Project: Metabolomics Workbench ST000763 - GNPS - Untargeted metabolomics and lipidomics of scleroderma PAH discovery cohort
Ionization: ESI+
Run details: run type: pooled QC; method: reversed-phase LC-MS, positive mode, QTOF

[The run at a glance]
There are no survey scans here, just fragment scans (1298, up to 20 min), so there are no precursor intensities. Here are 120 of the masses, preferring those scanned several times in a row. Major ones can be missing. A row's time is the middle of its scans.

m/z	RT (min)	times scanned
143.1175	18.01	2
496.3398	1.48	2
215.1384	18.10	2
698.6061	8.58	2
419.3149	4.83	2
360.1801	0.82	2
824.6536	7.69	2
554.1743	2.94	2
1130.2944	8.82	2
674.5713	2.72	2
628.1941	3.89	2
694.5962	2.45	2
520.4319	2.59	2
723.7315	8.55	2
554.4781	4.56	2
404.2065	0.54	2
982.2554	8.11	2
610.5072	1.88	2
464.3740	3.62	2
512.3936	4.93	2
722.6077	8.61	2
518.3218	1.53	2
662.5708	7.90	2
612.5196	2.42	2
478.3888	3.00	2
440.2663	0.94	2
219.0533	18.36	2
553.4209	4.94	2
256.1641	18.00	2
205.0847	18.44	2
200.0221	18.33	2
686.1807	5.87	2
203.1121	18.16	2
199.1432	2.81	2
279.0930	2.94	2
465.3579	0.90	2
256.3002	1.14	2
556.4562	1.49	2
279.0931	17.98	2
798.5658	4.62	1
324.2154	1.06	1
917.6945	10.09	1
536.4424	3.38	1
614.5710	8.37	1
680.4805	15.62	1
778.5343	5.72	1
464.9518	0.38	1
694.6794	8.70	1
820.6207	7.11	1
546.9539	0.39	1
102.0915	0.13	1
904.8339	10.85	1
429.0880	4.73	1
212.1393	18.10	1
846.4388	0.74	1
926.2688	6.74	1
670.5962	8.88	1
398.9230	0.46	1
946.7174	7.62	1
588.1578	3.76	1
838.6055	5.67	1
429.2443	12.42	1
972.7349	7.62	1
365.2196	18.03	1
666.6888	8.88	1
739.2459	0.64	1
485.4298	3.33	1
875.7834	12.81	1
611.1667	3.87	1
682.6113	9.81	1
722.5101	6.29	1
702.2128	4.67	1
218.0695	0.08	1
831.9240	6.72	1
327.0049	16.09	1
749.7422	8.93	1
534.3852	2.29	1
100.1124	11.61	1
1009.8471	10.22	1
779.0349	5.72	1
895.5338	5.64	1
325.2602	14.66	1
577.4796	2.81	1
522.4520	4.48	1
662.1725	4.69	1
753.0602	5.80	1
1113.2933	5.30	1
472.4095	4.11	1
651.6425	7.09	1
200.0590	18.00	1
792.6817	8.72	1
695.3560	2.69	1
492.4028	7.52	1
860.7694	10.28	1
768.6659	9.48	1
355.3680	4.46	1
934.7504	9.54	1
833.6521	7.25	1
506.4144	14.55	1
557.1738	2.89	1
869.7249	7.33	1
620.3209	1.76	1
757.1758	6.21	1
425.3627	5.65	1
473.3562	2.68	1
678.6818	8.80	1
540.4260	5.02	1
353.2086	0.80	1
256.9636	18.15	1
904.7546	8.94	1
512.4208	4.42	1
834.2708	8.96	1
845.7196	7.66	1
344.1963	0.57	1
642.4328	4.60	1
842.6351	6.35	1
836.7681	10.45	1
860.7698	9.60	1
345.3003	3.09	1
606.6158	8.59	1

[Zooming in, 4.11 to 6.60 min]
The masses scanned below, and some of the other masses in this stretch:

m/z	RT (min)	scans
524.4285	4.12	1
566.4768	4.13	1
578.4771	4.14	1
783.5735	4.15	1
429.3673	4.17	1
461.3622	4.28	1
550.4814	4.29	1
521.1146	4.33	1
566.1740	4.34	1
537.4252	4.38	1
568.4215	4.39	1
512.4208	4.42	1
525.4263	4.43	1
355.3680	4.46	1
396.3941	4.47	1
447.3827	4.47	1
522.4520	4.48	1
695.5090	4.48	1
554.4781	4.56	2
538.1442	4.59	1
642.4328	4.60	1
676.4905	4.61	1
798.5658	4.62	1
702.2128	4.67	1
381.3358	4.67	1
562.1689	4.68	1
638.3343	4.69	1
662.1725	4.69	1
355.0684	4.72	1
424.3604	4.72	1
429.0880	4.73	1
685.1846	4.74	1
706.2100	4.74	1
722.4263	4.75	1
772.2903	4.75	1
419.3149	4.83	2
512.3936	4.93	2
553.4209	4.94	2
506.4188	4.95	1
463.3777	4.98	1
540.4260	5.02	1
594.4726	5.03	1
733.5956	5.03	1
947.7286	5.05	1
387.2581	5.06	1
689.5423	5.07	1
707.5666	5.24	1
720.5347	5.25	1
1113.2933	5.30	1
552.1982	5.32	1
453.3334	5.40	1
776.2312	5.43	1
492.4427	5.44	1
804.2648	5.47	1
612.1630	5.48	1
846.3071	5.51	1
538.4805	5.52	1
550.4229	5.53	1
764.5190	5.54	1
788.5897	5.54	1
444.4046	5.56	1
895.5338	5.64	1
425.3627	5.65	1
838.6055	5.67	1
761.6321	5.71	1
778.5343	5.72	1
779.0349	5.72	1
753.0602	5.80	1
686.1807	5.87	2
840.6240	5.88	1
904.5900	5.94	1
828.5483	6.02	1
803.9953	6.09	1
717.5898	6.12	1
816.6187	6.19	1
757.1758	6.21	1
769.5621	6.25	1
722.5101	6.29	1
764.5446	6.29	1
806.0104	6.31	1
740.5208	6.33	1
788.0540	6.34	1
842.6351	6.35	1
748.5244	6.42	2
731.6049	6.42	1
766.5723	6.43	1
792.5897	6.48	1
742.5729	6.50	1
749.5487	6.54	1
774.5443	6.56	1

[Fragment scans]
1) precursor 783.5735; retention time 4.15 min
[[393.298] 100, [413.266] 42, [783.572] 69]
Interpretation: Ion C46H80NaO8+, likely [M+Na]+ of C46H80O8; structure open.
Peaks:
  m/z 393.298 C22H42NaO4+
  m/z 413.266 C24H38NaO4+
  m/z 783.572 C46H80NaO8+ (precursor)

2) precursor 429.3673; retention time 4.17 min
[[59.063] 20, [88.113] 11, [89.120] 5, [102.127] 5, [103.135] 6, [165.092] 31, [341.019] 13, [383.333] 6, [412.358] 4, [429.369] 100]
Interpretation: Best ion formula, uncertain: C24H49N2O4+. Another ion of the same compound would help confirm this.

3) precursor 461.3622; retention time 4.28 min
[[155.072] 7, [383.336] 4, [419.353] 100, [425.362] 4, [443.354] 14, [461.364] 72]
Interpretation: Ion C29H49O4+, likely [M+H]+ of C29H48O4; structure open. A better scan would help confirm this.
Structure candidates for C29H48O4 [M+H]+, most likely first:
  5% Cc1c(O)c(C)c(C(=O)O)c2c1CCC(C)(CCCC(C)CCCC(C)CCCC(C)C)O2
  5% Cc1c(C)c2c(c(C(=O)O)c1O)CCC(C)(CCCC(C)CCCC(C)CCCC(C)C)O2
  90% none of these
Peaks:
  m/z 419.353 C27H47O3+
  m/z 443.354 C29H47O3+
  m/z 461.364 C29H49O4+ (precursor)

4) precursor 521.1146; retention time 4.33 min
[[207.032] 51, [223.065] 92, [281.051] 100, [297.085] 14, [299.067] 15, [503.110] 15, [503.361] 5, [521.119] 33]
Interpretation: Likely siloxane background ion.

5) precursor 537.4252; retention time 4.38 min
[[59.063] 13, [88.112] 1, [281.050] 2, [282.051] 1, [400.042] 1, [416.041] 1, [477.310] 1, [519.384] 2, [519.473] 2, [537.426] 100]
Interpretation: Fragments with one fitting formula: 88.112 C5H14N+.

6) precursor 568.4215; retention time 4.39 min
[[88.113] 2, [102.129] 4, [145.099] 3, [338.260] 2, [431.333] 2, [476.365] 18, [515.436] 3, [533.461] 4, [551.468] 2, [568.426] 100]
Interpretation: Fragments with one fitting formula: 88.113 C5H14N+.

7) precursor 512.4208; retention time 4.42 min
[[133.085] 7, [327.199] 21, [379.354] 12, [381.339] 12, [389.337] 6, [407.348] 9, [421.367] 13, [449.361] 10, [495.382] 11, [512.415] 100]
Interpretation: No annotation.

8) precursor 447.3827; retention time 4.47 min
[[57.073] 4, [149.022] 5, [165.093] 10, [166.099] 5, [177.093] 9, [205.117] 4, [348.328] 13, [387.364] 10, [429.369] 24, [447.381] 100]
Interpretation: Ion C29H51O3+, likely [M+H]+ of C29H50O3; structure open.

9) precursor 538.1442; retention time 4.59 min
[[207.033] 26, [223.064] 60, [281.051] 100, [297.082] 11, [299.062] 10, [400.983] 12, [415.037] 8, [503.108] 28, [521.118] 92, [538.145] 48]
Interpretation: Neutral losses: NH3 to 521.118, H2O + NH3 to 503.108.

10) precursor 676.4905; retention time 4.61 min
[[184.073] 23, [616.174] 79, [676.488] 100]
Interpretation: Composition C36H71NO8P+; not identified further.

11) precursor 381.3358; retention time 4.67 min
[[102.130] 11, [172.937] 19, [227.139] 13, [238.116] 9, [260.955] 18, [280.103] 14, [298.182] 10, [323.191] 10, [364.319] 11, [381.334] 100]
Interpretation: No confident match or formula.

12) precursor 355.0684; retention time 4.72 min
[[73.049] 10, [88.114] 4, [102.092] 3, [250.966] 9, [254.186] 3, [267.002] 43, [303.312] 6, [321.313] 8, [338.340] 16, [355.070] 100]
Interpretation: Likely siloxane background ion.

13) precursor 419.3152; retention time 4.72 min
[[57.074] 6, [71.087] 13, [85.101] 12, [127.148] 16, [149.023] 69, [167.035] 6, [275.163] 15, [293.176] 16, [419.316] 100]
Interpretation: Likely Diisononyl phthalate, CC(C)CCCCCCOC(=O)c1ccccc1C(=O)OCCCCCCC(C)C or a close isomer (C26H42O4, [M+H]+). Class: Benzene and substituted derivatives.
Peaks:
  m/z 85.101 C6H13+
  m/z 127.148 C9H19+
  m/z 149.023 C8H5O3+
  m/z 293.176 C17H25O4+
  m/z 419.316 C26H43O4+ (precursor)

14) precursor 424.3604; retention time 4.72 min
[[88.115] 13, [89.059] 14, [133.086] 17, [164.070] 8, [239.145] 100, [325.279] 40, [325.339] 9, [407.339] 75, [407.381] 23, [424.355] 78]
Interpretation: Fragments with one fitting formula: 89.059 C4H9O2+.

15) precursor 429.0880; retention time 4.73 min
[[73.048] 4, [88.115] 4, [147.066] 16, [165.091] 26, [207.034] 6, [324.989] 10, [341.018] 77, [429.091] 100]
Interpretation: Likely siloxane background ion.

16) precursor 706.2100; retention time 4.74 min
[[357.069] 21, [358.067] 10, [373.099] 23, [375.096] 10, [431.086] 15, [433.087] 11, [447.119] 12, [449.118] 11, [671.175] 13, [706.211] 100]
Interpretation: Neutral losses: H2O + NH3 to 671.175.

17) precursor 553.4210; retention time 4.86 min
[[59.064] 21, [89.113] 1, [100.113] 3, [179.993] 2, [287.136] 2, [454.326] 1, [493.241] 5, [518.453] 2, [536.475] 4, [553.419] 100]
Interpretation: Composition C31H57N2O6+; not identified further. Another ion of the same compound would help confirm this.

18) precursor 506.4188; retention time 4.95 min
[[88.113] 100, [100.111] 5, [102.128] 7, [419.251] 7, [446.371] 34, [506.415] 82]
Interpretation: Fragments with one fitting formula: 102.128 C6H16N+, 88.113 C5H14N+.

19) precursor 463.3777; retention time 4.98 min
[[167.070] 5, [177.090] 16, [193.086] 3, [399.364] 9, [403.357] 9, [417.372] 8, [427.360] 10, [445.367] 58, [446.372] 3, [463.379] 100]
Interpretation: Ion C29H51O4+, likely [M+H]+ of C29H50O4; structure open.
Structure candidates for C29H50O4 [M+H]+, most likely first:
  12% CC1=C(C)C(=O)C2(CCC(C)(O)CCCC(C)CCCC(C)CCCC(C)C)OC2(C)C1=O
  11% Alpha-Tocospiro A, CC(=O)C1(O)C(C)=C(C)C(=O)C12CCC(C)(CCCC(C)CCCC(C)CCCC(C)C)O2
  11% CC1=C(CCC(C)(O)CCCC(C)CCCC(C)CCCC(C)C)C(=O)C2(C)OC2(C)C1=O
  5% CC(=O)C12OC(C)(CCCC(C)CCCC(C)CCCC(C)C)CCC1(O)C(=O)C(C)=C2C
  3% CC1=C2CCC(C)(CCCC(C)CCCC(C)CCCC(C)C)OC23OC3(C)C(C)(O)C1=O
  58% none of these
Peaks:
  m/z 167.070 C9H11O3+
  m/z 193.086 C11H13O3+
  m/z 399.364 C28H47O+
  m/z 403.357 C27H47O2+
  m/z 417.372 C28H49O2+
  m/z 445.367 C29H49O3+
  m/z 463.379 C29H51O4+ (precursor)

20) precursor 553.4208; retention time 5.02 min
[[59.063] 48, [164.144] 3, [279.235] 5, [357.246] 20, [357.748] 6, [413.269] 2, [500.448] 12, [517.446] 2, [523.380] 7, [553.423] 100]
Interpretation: Composition C31H57N2O6+; not identified further. Another ion of the same compound would help confirm this.

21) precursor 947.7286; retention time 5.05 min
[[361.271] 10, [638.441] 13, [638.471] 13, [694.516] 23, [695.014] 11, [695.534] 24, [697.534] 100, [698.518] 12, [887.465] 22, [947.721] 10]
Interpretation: Composition C58H100NaO8+; not identified further. Another ion of the same compound would help confirm this.

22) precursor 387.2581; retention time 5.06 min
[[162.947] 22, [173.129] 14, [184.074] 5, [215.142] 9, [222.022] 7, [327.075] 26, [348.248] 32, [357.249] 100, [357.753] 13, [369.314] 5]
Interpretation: Neutral losses: CH2O to 357.249. Fragments with one fitting formula: 173.129 C8H17N2O2+.

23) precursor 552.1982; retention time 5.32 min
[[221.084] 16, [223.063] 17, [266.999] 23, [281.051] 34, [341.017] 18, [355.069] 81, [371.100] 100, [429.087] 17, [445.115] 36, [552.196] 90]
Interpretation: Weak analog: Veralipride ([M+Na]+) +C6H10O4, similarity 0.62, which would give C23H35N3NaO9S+.

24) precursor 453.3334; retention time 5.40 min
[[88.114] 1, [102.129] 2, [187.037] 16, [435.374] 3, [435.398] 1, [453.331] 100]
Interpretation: Tentative formulas, best first: C23H50O6P+, score 0.16.

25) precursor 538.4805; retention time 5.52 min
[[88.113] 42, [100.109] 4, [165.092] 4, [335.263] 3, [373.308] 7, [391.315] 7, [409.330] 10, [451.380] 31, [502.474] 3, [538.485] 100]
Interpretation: Fragments with one fitting formula: 88.113 C5H14N+. Tentative formulas, best first: C33H64NO4+, score 0.37.

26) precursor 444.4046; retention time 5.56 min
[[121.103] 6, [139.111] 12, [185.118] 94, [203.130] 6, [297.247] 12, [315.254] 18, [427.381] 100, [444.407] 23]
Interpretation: Composition C26H54NO4+; not identified further. Another ion of the same compound would help confirm this.

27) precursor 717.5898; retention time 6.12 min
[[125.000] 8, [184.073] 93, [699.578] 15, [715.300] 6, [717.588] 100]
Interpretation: SM 35:1;O2, C40H81N2O6P, [M+H]+; sphingomyelin by its class-specific fragments.
Peaks:
  m/z 125.000 C2H6O4P+
  m/z 184.073 C5H15NO4P+
  m/z 699.578 C40H80N2O5P+
  m/z 717.588 C40H82N2O6P+ (precursor)

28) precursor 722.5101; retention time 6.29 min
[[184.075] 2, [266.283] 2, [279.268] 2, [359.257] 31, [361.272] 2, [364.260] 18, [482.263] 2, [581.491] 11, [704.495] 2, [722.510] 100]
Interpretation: Ion C41H73NO7P+, likely [M+H]+ of C41H72NO7P; structure open. Class: Glycerophospholipids.
Peaks:
  m/z 184.075 C12H10NO+
  m/z 279.268 C19H35O+
  m/z 359.257 C23H35O3+
  m/z 361.272 C23H37O3+
  m/z 364.260 C18H39NO4P+
  m/z 722.510 C41H73NO7P+ (precursor)

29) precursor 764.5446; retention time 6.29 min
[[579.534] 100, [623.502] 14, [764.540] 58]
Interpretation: Composition C40H79NO10P+; not identified further. Class: Glycerophospholipids.
Peaks:
  m/z 579.534 C37H71O4+
  m/z 623.502 C34H72O7P+
  m/z 764.540 C40H79NO10P+ (precursor)

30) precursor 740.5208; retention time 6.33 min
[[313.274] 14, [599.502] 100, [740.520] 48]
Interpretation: Composition C41H75NO8P+; not identified further. Class: Glycerophospholipids.
Peaks:
  m/z 313.274 C19H37O3+
  m/z 599.502 C39H67O4+
  m/z 740.520 C41H75NO8P+ (precursor)

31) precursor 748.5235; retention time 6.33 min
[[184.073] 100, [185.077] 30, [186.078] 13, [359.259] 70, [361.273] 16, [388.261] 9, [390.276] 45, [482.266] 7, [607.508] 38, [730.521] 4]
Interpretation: Composition C43H75NO7P+; not identified further. Class: Glycerophospholipids.
Peaks:
  m/z 184.073 C5H15NO4P+
  m/z 359.259 C23H35O3+
  m/z 361.273 C23H37O3+
  m/z 388.261 C20H39NO4P+
  m/z 390.276 C20H41NO4P+
  m/z 482.266 C25H41NO6P+
  m/z 607.508 C41H67O3+
  m/z 730.521 C43H73NO6P+

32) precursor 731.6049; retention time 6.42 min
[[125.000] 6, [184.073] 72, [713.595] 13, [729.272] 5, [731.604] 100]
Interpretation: sphingomyelin; SM 36:1;O2; C41H83N2O6P; [M+H]+.
Peaks:
  m/z 125.000 C2H6O4P+
  m/z 184.073 C5H15NO4P+
  m/z 713.595 C41H82N2O5P+
  m/z 731.604 C41H84N2O6P+ (precursor)

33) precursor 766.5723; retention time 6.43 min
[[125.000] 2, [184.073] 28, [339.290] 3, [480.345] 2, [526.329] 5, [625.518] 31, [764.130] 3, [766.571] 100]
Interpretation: [M+H]+ of PC O-36:5, C44H80NO7P (rule-based lipid annotation).
Peaks:
  m/z 125.000 C2H6O4P+
  m/z 184.073 C5H15NO4P+
  m/z 339.290 C21H39O3+
  m/z 480.345 C24H51NO6P+
  m/z 526.329 C28H49NO6P+
  m/z 766.571 C44H81NO7P+ (precursor)

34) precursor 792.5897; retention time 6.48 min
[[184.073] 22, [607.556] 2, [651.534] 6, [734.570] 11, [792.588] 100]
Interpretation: ether phosphatidylcholine; PC O-38:6; C46H82NO7P; [M+H]+.
Peaks:
  m/z 184.073 C5H15NO4P+
  m/z 792.588 C46H83NO7P+ (precursor)

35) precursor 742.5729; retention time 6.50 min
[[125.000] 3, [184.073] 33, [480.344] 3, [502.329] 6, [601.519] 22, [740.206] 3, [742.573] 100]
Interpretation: Level 3: PC O-34:3 | C42H80NO7P | [M+H]+.
Peaks:
  m/z 125.000 C2H6O4P+
  m/z 184.073 C5H15NO4P+
  m/z 480.344 C24H51NO6P+
  m/z 502.329 C26H49NO6P+
  m/z 601.519 C39H69O4+
  m/z 742.573 C42H81NO7P+ (precursor)

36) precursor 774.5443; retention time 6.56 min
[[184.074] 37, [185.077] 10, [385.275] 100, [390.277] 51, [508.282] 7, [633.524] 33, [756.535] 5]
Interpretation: Composition C45H77NO7P+; not identified further. Class: Glycerophospholipids.
Peaks:
  m/z 184.074 C5H15NO4P+
  m/z 385.275 C25H37O3+
  m/z 390.277 C20H41NO4P+
  m/z 508.282 C27H43NO6P+
  m/z 756.535 C45H75NO6P+

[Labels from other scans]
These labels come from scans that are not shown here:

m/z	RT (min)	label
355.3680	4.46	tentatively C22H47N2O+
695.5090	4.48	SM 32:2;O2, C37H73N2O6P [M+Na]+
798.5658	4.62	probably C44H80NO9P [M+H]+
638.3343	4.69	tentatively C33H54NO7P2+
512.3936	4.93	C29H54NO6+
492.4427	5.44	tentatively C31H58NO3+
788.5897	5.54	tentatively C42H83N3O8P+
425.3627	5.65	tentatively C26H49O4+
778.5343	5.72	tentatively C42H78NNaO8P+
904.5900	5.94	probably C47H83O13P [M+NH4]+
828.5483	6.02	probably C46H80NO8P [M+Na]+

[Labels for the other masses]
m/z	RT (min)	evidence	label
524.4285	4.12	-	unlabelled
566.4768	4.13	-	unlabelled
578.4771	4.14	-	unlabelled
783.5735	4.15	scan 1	probably C46H80O8 [M+Na]+
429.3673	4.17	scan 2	tentatively C24H49N2O4+
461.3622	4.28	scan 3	probably C29H48O4 [M+H]+
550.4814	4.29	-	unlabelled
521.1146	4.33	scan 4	probably a siloxane background ion
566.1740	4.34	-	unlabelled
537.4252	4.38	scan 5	unlabelled
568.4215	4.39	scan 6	unlabelled
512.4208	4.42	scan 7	unlabelled
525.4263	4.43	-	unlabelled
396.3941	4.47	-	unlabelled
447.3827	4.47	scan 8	probably C29H50O3 [M+H]+
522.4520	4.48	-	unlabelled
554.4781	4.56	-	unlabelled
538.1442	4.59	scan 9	unlabelled
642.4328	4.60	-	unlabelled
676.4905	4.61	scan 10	probably C36H71NO8P+
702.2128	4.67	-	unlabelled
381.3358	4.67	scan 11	unlabelled
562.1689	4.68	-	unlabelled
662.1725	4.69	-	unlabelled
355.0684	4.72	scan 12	probably a siloxane background ion
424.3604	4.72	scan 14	unlabelled
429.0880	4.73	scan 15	probably a siloxane background ion
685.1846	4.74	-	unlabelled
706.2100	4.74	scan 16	unlabelled
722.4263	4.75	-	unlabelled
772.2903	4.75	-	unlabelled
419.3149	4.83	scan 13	likely Diisononyl phthalate or an isomer, C26H42O4 [M+H]+, usually a lab contaminant
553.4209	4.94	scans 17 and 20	probably C31H57N2O6+
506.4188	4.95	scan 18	unlabelled
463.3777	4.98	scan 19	probably C29H50O4 [M+H]+
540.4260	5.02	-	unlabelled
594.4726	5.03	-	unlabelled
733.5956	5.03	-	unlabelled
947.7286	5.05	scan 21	probably C58H100NaO8+
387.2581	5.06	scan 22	unlabelled
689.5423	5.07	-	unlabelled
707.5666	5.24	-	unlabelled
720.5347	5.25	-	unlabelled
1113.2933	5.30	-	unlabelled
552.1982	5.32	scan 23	unlabelled
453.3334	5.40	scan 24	unlabelled
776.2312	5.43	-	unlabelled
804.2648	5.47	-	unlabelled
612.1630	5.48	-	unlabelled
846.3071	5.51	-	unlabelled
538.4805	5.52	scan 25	unlabelled
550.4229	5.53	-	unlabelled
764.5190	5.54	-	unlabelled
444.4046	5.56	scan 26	probably C26H54NO4+
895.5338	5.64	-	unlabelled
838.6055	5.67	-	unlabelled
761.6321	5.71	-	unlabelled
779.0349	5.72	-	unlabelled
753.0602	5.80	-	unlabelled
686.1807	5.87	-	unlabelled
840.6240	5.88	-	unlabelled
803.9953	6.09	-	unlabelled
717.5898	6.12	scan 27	SM 35:1;O2, C40H81N2O6P [M+H]+
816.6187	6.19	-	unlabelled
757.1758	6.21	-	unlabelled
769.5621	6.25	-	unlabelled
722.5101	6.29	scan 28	probably C41H72NO7P [M+H]+
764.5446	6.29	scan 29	C40H79NO10P+
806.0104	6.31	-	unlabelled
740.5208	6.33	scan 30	C41H75NO8P+
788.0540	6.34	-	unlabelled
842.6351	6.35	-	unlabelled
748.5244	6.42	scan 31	C43H75NO7P+
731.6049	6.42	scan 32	SM 36:1;O2, C41H83N2O6P [M+H]+
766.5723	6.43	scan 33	PC O-36:5, C44H80NO7P [M+H]+
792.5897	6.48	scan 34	PC O-38:6, C46H82NO7P [M+H]+
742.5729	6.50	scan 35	PC O-34:3, C42H80NO7P [M+H]+
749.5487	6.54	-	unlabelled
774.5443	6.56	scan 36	C45H77NO7P+